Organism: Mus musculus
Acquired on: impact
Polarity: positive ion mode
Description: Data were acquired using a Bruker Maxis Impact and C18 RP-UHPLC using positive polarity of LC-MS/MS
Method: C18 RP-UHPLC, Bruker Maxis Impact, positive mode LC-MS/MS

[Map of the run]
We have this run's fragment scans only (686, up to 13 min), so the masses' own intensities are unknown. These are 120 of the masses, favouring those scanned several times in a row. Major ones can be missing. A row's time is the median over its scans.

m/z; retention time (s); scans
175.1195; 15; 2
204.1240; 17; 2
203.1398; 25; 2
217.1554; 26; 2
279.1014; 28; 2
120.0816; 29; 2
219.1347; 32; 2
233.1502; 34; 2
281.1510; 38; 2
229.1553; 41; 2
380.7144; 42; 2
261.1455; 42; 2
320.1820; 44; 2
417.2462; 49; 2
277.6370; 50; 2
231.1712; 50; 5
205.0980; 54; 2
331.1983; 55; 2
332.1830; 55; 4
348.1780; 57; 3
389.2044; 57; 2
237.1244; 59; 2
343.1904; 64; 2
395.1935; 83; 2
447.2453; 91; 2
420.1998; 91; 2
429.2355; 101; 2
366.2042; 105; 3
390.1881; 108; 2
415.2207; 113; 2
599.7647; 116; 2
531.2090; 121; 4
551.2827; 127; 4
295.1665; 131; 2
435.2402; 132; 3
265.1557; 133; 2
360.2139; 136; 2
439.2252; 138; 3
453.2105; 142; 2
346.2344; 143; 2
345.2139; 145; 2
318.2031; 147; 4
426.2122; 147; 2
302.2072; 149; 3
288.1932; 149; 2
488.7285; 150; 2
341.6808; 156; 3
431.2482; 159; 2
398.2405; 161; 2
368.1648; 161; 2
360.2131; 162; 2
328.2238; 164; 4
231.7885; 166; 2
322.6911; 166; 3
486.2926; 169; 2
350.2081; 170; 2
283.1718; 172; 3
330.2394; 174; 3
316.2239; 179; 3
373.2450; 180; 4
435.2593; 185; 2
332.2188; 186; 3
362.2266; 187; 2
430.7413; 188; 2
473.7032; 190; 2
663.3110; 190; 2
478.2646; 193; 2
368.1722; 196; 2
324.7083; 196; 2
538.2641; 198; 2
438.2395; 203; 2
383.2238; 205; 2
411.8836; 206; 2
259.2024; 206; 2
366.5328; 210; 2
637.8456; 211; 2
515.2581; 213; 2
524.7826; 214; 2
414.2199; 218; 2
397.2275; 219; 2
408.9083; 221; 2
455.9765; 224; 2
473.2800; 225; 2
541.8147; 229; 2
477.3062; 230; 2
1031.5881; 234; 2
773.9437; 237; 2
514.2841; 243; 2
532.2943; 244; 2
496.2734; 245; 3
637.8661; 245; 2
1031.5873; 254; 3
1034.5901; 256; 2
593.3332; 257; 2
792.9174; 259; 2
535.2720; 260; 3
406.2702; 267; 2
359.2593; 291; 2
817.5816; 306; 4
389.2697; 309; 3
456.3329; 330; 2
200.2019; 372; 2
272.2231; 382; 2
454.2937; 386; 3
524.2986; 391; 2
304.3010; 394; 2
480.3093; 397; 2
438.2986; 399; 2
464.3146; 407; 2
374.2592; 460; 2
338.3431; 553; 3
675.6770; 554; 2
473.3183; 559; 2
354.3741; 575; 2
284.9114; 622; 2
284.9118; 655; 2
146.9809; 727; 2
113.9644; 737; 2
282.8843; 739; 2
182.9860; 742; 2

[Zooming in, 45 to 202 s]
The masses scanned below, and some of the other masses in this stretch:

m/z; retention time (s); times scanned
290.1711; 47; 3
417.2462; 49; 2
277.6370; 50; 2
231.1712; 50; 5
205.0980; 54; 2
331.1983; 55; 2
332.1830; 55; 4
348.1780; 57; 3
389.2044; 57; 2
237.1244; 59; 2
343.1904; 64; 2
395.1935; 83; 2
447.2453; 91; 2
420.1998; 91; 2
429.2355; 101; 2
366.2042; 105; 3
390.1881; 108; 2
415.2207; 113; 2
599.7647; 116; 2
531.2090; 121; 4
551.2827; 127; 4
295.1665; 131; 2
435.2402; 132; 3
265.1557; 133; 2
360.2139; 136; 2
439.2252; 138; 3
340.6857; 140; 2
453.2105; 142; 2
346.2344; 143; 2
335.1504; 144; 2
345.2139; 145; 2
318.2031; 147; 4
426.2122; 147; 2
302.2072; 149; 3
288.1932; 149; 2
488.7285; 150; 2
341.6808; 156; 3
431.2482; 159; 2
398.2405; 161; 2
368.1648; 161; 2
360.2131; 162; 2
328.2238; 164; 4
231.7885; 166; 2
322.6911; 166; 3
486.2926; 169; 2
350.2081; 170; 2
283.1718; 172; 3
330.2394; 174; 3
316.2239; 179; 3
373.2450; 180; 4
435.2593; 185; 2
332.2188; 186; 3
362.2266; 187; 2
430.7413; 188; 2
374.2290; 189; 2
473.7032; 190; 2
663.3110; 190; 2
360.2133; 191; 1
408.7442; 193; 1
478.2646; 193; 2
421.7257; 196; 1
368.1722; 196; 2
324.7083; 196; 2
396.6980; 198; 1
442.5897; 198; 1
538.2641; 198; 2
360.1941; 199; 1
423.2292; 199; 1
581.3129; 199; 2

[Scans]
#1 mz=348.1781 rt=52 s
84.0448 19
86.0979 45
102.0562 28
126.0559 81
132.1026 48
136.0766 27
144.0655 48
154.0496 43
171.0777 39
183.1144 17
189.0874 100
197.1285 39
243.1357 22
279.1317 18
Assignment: Likely formula C14H25N3O7 ([M+H]+, ion C14H26N3O7+). Confidence 0.98.
Chance of each structure for C14H25N3O7 [M+H]+:
Ser-Glu-Leu, CC(C)CC(NC(=O)C(CCC(=O)O)NC(=O)C(N)CO)C(=O)O, p=12%
Ser-Glu-Ile, CCC(C)C(NC(=O)C(CCC(=O)O)NC(=O)C(N)CO)C(=O)O, p=10%
not listed, p=78%
Assigned peaks:
243.1357 C11H19N2O4+ (loss of C3H7NO3)
197.1285 C10H17N2O2+ (loss of C4H9NO5)
189.0874 C7H13N2O4+ (loss of C7H13NO3)
183.1144 C9H15N2O2+ (loss of C5H11NO5)
171.0777 C7H11N2O3+ (loss of C7H15NO4)
154.0496 C7H8NO3+ (loss of C7H18N2O4)
144.0655 C6H10NO3+
132.1026 C6H14NO2+
126.0559 C6H8NO2+
102.0562 C4H8NO2+
84.0448 C4H6NO+

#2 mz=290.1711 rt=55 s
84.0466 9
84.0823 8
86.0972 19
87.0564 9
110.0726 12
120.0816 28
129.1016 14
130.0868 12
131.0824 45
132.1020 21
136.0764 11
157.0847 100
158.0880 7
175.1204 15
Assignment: Likely formula C12H23N3O5 ([M+H]+, ion C12H24N3O5+). This scan alone may not settle the call. Confidence 0.75.
Assigned peaks:
132.1020 C6H14NO2+ (loss of C6H10N2O3)
131.0824 C5H11N2O2+ (loss of C7H13NO3)
130.0868 C6H12NO2+ (loss of C6H12N2O3)
110.0726 C5H8N3+ (loss of C7H16O5)
87.0564 C3H7N2O+
86.0972 C5H12N+

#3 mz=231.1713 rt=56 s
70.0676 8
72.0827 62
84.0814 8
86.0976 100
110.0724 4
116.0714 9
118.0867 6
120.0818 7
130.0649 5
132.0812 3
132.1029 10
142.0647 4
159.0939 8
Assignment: [M+H]+ of C11H22N2O3; a weak lead is H-Ile-Val-OH, CCC(C)C(N)C(=O)NC(C(=O)O)C(C)C or something close to it. Confidence 0.52. Likely class: Carboxylic acids and derivatives. This scan alone may not settle the call.
Chance of each structure for C11H22N2O3 [M+H]+:
H-Ile-Val-OH, CCC(C)C(N)C(=O)NC(C(=O)O)C(C)C, p=9%
Leucylvaline, CC(C)CC(N)C(=O)NC(C(=O)O)C(C)C, p=7%
not listed, p=84%
Assigned peaks:
132.1029 C6H14NO2+ (loss of C5H9NO)
118.0867 C5H12NO2+ (loss of C6H11NO)
116.0714 C5H10NO2+ (loss of C6H13NO)
86.0976 C5H12N+ (loss of C6H11NO3)
84.0814 C5H10N+ (loss of C6H13NO3)

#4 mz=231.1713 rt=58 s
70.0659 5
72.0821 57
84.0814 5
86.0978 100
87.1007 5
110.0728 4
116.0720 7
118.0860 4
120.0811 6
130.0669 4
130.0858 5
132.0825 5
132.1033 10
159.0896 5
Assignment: [M+H]+ of C11H22N2O3; a weak lead is H-Ile-Val-OH, CCC(C)C(N)C(=O)NC(C(=O)O)C(C)C or something close to it. Confidence 0.55. Likely class: Carboxylic acids and derivatives. This scan alone may not settle the call.
Chance of each structure for C11H22N2O3 [M+H]+:
H-Ile-Val-OH, CCC(C)C(N)C(=O)NC(C(=O)O)C(C)C, p=10%
Leucylvaline, CC(C)CC(N)C(=O)NC(C(=O)O)C(C)C, p=8%
not listed, p=82%
Assigned peaks:
132.1033 C6H14NO2+ (loss of C5H9NO)
116.0720 C5H10NO2+ (loss of C6H13NO)
86.0978 C5H12N+ (loss of C6H11NO3)
84.0814 C5H10N+ (loss of C6H13NO3)
72.0821 C4H10N+ (loss of C7H13NO3)
70.0659 C4H8N+ (loss of C7H15NO3)

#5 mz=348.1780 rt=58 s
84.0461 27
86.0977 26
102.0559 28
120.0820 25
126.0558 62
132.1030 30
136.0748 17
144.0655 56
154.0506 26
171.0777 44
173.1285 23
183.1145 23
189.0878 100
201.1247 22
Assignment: Likely formula C14H25N3O7 ([M+H]+, ion C14H26N3O7+). Confidence 0.97.
Chance of each structure for C14H25N3O7 [M+H]+:
Ser-Glu-Leu, CC(C)CC(NC(=O)C(CCC(=O)O)NC(=O)C(N)CO)C(=O)O, p=12%
Ser-Glu-Ile, CCC(C)C(NC(=O)C(CCC(=O)O)NC(=O)C(N)CO)C(=O)O, p=10%
not listed, p=78%
Assigned peaks:
201.1247 C9H17N2O3+ (loss of C5H9NO4)
189.0878 C7H13N2O4+ (loss of C7H13NO3)
183.1145 C9H15N2O2+ (loss of C5H11NO5)
173.1285 C8H17N2O2+ (loss of C6H9NO5)
171.0777 C7H11N2O3+ (loss of C7H15NO4)
154.0506 C7H8NO3+ (loss of C7H18N2O4)
144.0655 C6H10NO3+
132.1030 C6H14NO2+
126.0558 C6H8NO2+
102.0559 C4H8NO2+
86.0977 C5H12N+

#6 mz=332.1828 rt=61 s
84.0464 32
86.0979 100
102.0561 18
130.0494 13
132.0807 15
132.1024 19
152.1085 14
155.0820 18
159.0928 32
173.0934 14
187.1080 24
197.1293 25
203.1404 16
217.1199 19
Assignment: Likely formula C14H25N3O6 ([M+H]+, ion C14H26N3O6+). Confidence 0.94.
Chance of each structure for C14H25N3O6 [M+H]+:
Glu-Ala-Ile, CCC(C)C(NC(=O)C(C)NC(=O)C(N)CCC(=O)O)C(=O)O, p=8%
Glu-Ala-Leu, CC(C)CC(NC(=O)C(C)NC(=O)C(N)CCC(=O)O)C(=O)O, p=3%
not listed, p=89%
Assigned peaks:
217.1199 C9H17N2O4+ (loss of C5H9NO2)
203.1404 C9H19N2O3+ (loss of C5H7NO3)
197.1293 C10H17N2O2+ (loss of C4H9NO4)
187.1080 C8H15N2O3+ (loss of C6H11NO3)
173.0934 C7H13N2O3+ (loss of C7H13NO3)
159.0928 C10H11N2+
155.0820 C7H11N2O2+ (loss of C7H15NO4)
152.1085 C9H14NO+ (loss of C5H12N2O5)
132.1024 C6H14NO2+
132.0807 C9H10N+
102.0561 C4H8NO2+

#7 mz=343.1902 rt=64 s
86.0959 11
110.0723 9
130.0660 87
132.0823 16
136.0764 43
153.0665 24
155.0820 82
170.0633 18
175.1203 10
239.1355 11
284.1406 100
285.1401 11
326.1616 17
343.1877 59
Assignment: Likely formula C17H22N6O2 ([M+H]+, ion C17H23N6O2+). This scan alone may not settle the call. Confidence 0.73.
Chance of each structure for C17H22N6O2 [M+H]+:
NC(N)=NCCCC1NC(=O)C(Cc2c[nH]c3ccccc23)NC1=O, p=44%
not listed, p=56%
Assigned peaks:
343.1877 C17H23N6O2+ (precursor)
326.1616 C17H20N5O2+ (loss of NH3)
284.1406 C16H18N3O2+ (loss of CH5N3)
155.0820 C7H11N2O2+ (loss of C10H12N4)
153.0665 C7H9N2O2+ (loss of C10H14N4)
132.0823 C9H10N+
130.0660 C9H8N+
110.0723 C5H8N3+
86.0959 C5H12N+

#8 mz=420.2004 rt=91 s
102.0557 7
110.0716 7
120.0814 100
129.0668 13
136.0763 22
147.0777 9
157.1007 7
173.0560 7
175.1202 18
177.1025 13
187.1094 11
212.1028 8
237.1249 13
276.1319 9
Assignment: By mass alone: 173.0560 C6H9N2O4+, 110.0716 C5H8N3+, 102.0557 C4H8NO2+. Formula: undetermined. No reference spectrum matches.

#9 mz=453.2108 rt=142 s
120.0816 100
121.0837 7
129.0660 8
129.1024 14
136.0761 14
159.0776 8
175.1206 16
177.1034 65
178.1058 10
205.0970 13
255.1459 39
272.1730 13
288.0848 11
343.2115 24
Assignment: By mass alone: 129.0660 C5H9N2O2+. Tentative formulas, best first: C19H29N6O7+, score 0.09. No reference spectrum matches.

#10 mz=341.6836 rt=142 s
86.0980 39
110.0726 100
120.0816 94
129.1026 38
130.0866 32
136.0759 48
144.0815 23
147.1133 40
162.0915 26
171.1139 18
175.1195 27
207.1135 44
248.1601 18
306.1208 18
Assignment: Formula: undetermined. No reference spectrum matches.

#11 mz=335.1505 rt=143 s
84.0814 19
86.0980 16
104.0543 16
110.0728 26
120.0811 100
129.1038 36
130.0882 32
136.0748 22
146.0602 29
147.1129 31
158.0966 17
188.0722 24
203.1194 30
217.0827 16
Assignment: By mass alone: 158.0966 C11H12N+, 84.0814 C5H10N+. Possible markers: 84.0814 (lysine or pipecolate immonium). Formula: undetermined. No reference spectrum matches.

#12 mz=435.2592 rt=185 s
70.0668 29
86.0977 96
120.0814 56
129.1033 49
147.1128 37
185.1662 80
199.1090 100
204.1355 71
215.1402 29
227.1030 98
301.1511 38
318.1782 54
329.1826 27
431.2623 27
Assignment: By mass alone: 147.1128 C6H15N2O2+, 86.0977 C5H12N+. Possible markers: 86.0977 (leucine or isoleucine immonium). Formula: undetermined. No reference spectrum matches.

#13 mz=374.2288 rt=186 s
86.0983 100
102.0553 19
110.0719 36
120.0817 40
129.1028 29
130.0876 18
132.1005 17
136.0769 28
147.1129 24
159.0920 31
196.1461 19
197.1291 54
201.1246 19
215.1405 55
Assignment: Tentative composition C17H32N3O6+. Confidence 0.65.
Assigned peaks:
215.1405 C10H19N2O3+ (loss of C7H13NO3)
201.1246 C9H17N2O3+ (loss of C8H15NO3)
197.1291 C10H17N2O2+ (loss of C7H15NO4)
196.1461 C10H18N3O+ (loss of C7H14O5)
159.0920 C10H11N2+
147.1129 C6H15N2O2+
130.0876 C6H12NO2+
110.0719 C5H8N3+
102.0553 C4H8NO2+

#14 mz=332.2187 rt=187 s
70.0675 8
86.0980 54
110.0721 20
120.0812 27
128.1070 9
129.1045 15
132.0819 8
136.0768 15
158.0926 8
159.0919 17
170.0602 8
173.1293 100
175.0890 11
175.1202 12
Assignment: Tentative composition C15H30N3O5+. Confidence 0.68.
Chance of each structure for C15H29N3O5 [M+H]+:
Ser-Leu-Leu, CC(C)CC(NC(=O)C(CC(C)C)NC(=O)C(N)CO)C(=O)O, p=15%
Ser-Ile-Ile, CCC(C)C(NC(=O)C(NC(=O)C(N)CO)C(C)CC)C(=O)O, p=4%
Thr-Val-Leu, CC(C)CC(NC(=O)C(NC(=O)C(N)C(C)O)C(C)C)C(=O)O, p=4%
Ser-Ile-Leu, CCC(C)C(NC(=O)C(N)CO)C(=O)NC(CC(C)C)C(=O)O, p=4%
Ser-Leu-Ile, CCC(C)C(NC(=O)C(CC(C)C)NC(=O)C(N)CO)C(=O)O, p=3%
not listed, p=70%
Assigned peaks:
173.1293 C8H17N2O2+ (loss of C7H13NO3)
170.0602 C11H8NO+
159.0919 C10H11N2+
158.0926 C6H12N3O2+ (loss of C9H18O3)
132.0819 C9H10N+
128.1070 C7H14NO+
110.0721 C5H8N3+

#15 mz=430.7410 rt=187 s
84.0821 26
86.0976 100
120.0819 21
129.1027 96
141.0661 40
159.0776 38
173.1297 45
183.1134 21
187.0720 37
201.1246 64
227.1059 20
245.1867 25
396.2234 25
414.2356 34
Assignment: By mass alone: 141.0661 C6H9N2O2+, 86.0976 C5H12N+, 84.0821 C5H10N+. Possible markers: 86.0976 (leucine or isoleucine immonium), 84.0821 (lysine or pipecolate immonium). Formula: undetermined. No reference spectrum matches.

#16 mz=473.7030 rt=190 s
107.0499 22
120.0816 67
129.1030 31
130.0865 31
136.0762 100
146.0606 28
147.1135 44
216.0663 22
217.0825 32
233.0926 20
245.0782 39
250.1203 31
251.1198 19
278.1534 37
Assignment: By mass alone: 147.1135 C6H15N2O2+, 107.0499 C7H7O+. Formula: undetermined. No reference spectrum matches.

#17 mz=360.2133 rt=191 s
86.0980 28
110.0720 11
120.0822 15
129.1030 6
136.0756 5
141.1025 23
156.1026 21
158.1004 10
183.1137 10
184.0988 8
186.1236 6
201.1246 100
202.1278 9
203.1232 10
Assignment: [M+H]+ of C16H29N3O6; a weak lead is Asp-Leu-Ile, CCC(C)C(NC(=O)C(CC(C)C)NC(=O)C(N)CC(=O)O)C(=O)O or something close to it. Confidence 0.50. Likely class: Polypeptides.
Assigned peaks:
201.1246 C9H17N2O3+ (loss of C7H13NO3)
186.1236 C8H16N3O2+ (loss of C8H14O4)
183.1137 C9H15N2O2+ (loss of C7H15NO4)
156.1026 C8H14NO2+
141.1025 C7H13N2O+
110.0720 C5H8N3+

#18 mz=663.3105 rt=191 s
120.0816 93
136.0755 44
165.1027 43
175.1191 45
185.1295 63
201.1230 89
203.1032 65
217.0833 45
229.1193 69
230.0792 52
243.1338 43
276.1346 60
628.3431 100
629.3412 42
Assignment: Formula: undetermined. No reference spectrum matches.

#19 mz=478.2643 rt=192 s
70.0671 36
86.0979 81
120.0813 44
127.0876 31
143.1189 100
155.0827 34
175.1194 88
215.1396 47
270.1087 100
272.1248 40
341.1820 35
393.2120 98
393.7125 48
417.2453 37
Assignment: Likely formula C21H37N5O6 ([M+Na]+, ion C21H37N5NaO6+). Another ion of the same compound would help confirm this. Confidence 0.87.
Assigned peaks:
393.2120 C17H30N4NaO5+ (loss of C4H7NO)
272.1248 C11H18N3O5+
215.1396 C10H19N2O3+
155.0827 C7H11N2O2+
143.1189 C7H15N2O+
127.0876 C6H11N2O+

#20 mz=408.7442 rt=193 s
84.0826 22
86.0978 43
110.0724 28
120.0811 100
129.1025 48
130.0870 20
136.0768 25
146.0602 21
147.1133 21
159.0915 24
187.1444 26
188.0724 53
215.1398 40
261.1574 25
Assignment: By mass alone: 147.1133 C6H15N2O2+, 130.0870 C6H12NO2+. Formula: undetermined. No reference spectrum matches.

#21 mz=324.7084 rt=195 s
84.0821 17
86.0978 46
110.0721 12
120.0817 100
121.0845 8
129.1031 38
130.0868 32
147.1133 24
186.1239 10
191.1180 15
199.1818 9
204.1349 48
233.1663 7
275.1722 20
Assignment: By mass alone: 84.0821 C5H10N+. Possible markers: 84.0821 (lysine or pipecolate immonium). Formula: undetermined. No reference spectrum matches.

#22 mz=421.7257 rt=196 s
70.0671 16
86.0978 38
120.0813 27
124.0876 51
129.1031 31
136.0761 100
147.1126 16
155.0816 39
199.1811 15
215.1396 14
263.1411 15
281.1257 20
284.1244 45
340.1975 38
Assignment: By mass alone: 147.1126 C6H15N2O2+. Formula: undetermined. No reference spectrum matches.

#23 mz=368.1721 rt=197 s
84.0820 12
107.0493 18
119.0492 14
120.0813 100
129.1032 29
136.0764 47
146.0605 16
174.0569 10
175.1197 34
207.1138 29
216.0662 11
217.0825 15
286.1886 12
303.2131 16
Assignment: By mass alone: 84.0820 C5H10N+. Formula: undetermined. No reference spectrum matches.

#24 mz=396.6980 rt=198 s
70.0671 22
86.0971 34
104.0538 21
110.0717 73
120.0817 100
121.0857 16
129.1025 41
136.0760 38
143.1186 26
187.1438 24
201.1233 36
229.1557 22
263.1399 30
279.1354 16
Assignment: By mass alone: 143.1186 C7H15N2O+, 110.0717 C5H8N3+, 86.0971 C5H12N+. Possible markers: 110.0717 (histidine immonium), 86.0971 (leucine or isoleucine immonium). Formula: undetermined. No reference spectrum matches.

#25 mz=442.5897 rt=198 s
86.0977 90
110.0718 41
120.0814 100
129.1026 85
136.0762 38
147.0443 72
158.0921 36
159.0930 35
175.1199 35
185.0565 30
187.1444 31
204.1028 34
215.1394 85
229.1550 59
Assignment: By mass alone: 86.0977 C5H12N+. Possible markers: 86.0977 (leucine or isoleucine immonium). Formula: undetermined. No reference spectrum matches.

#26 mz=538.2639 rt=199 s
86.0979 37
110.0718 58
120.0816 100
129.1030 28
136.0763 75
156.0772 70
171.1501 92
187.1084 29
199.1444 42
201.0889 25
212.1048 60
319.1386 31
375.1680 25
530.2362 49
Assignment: By mass alone: 156.0772 C6H10N3O2+, 110.0718 C5H8N3+. Possible markers: 110.0718 (histidine immonium). Formula: undetermined. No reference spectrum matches.

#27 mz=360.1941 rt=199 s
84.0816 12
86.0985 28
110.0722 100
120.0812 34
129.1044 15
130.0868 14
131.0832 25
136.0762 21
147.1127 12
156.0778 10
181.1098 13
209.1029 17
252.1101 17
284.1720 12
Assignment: By mass alone: 147.1127 C6H15N2O2+, 84.0816 C5H10N+. Formula: undetermined. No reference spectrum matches.

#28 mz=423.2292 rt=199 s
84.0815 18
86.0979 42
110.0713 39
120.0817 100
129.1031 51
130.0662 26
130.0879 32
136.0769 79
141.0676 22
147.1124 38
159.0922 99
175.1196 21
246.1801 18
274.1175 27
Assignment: By mass alone: 159.0922 C10H11N2+, 130.0662 C9H8N+, 110.0713 C5H8N3+, 84.0815 C5H10N+. Possible markers: 159.0922 (tryptophan immonium), 130.0662 (indole methylene), 110.0713 (histidine immonium). Formula: undetermined. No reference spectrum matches.

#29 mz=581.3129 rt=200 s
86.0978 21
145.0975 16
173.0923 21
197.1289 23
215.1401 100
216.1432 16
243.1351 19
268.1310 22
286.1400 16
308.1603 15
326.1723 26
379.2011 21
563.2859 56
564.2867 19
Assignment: By mass alone: 173.0923 C7H13N2O3+, 145.0975 C6H13N2O2+. Formula: undetermined. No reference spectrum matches.

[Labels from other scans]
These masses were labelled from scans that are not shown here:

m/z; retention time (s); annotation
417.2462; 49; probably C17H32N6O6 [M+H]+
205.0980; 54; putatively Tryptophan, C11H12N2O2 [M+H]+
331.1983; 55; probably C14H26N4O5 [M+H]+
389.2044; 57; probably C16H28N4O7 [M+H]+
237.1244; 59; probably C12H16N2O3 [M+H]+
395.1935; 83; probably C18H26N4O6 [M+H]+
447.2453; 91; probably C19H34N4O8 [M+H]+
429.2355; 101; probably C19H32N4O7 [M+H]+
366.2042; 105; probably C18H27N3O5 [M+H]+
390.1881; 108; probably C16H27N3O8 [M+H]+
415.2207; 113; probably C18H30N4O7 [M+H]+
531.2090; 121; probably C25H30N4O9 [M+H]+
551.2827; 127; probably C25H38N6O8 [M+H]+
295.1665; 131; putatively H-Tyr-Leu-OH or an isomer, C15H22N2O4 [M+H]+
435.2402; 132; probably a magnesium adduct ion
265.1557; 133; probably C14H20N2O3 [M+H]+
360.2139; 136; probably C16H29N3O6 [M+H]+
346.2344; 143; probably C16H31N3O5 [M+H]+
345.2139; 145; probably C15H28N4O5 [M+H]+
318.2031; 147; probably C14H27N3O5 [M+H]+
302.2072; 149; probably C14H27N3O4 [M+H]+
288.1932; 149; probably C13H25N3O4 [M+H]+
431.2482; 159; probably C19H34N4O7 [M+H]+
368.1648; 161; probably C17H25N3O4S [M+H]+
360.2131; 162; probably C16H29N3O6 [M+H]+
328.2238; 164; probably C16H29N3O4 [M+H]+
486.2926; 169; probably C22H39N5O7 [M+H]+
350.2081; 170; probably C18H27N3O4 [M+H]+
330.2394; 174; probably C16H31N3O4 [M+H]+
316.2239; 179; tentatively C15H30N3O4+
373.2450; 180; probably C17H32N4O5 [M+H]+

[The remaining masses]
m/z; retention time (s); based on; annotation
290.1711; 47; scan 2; probably C12H23N3O5 [M+H]+
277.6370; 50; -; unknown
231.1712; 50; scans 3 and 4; tentatively H-Ile-Val-OH or an isomer, C11H22N2O3 [M+H]+
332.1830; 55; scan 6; probably C14H25N3O6 [M+H]+
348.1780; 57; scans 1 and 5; probably C14H25N3O7 [M+H]+
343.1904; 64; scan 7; probably C17H22N6O2 [M+H]+
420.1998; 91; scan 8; unknown
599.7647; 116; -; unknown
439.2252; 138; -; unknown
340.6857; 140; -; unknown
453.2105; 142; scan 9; unknown
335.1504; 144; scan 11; unknown
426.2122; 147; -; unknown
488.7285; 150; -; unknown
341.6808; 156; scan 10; unknown
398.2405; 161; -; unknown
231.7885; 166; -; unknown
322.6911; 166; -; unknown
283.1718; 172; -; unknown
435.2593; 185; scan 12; unknown
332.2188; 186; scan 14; tentatively C15H30N3O5+
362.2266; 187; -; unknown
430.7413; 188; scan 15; unknown
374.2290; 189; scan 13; tentatively C17H32N3O6+
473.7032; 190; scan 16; unknown
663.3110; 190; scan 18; unknown
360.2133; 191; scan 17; tentatively Asp-Leu-Ile or an isomer, C16H29N3O6 [M+H]+
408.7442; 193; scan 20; unknown
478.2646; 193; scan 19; probably C21H37N5O6 [M+Na]+
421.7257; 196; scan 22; unknown
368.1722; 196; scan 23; unknown
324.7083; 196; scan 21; unknown
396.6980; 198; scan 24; unknown
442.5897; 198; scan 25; unknown
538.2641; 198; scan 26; unknown
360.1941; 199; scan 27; unknown
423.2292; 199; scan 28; unknown
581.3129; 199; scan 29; unknown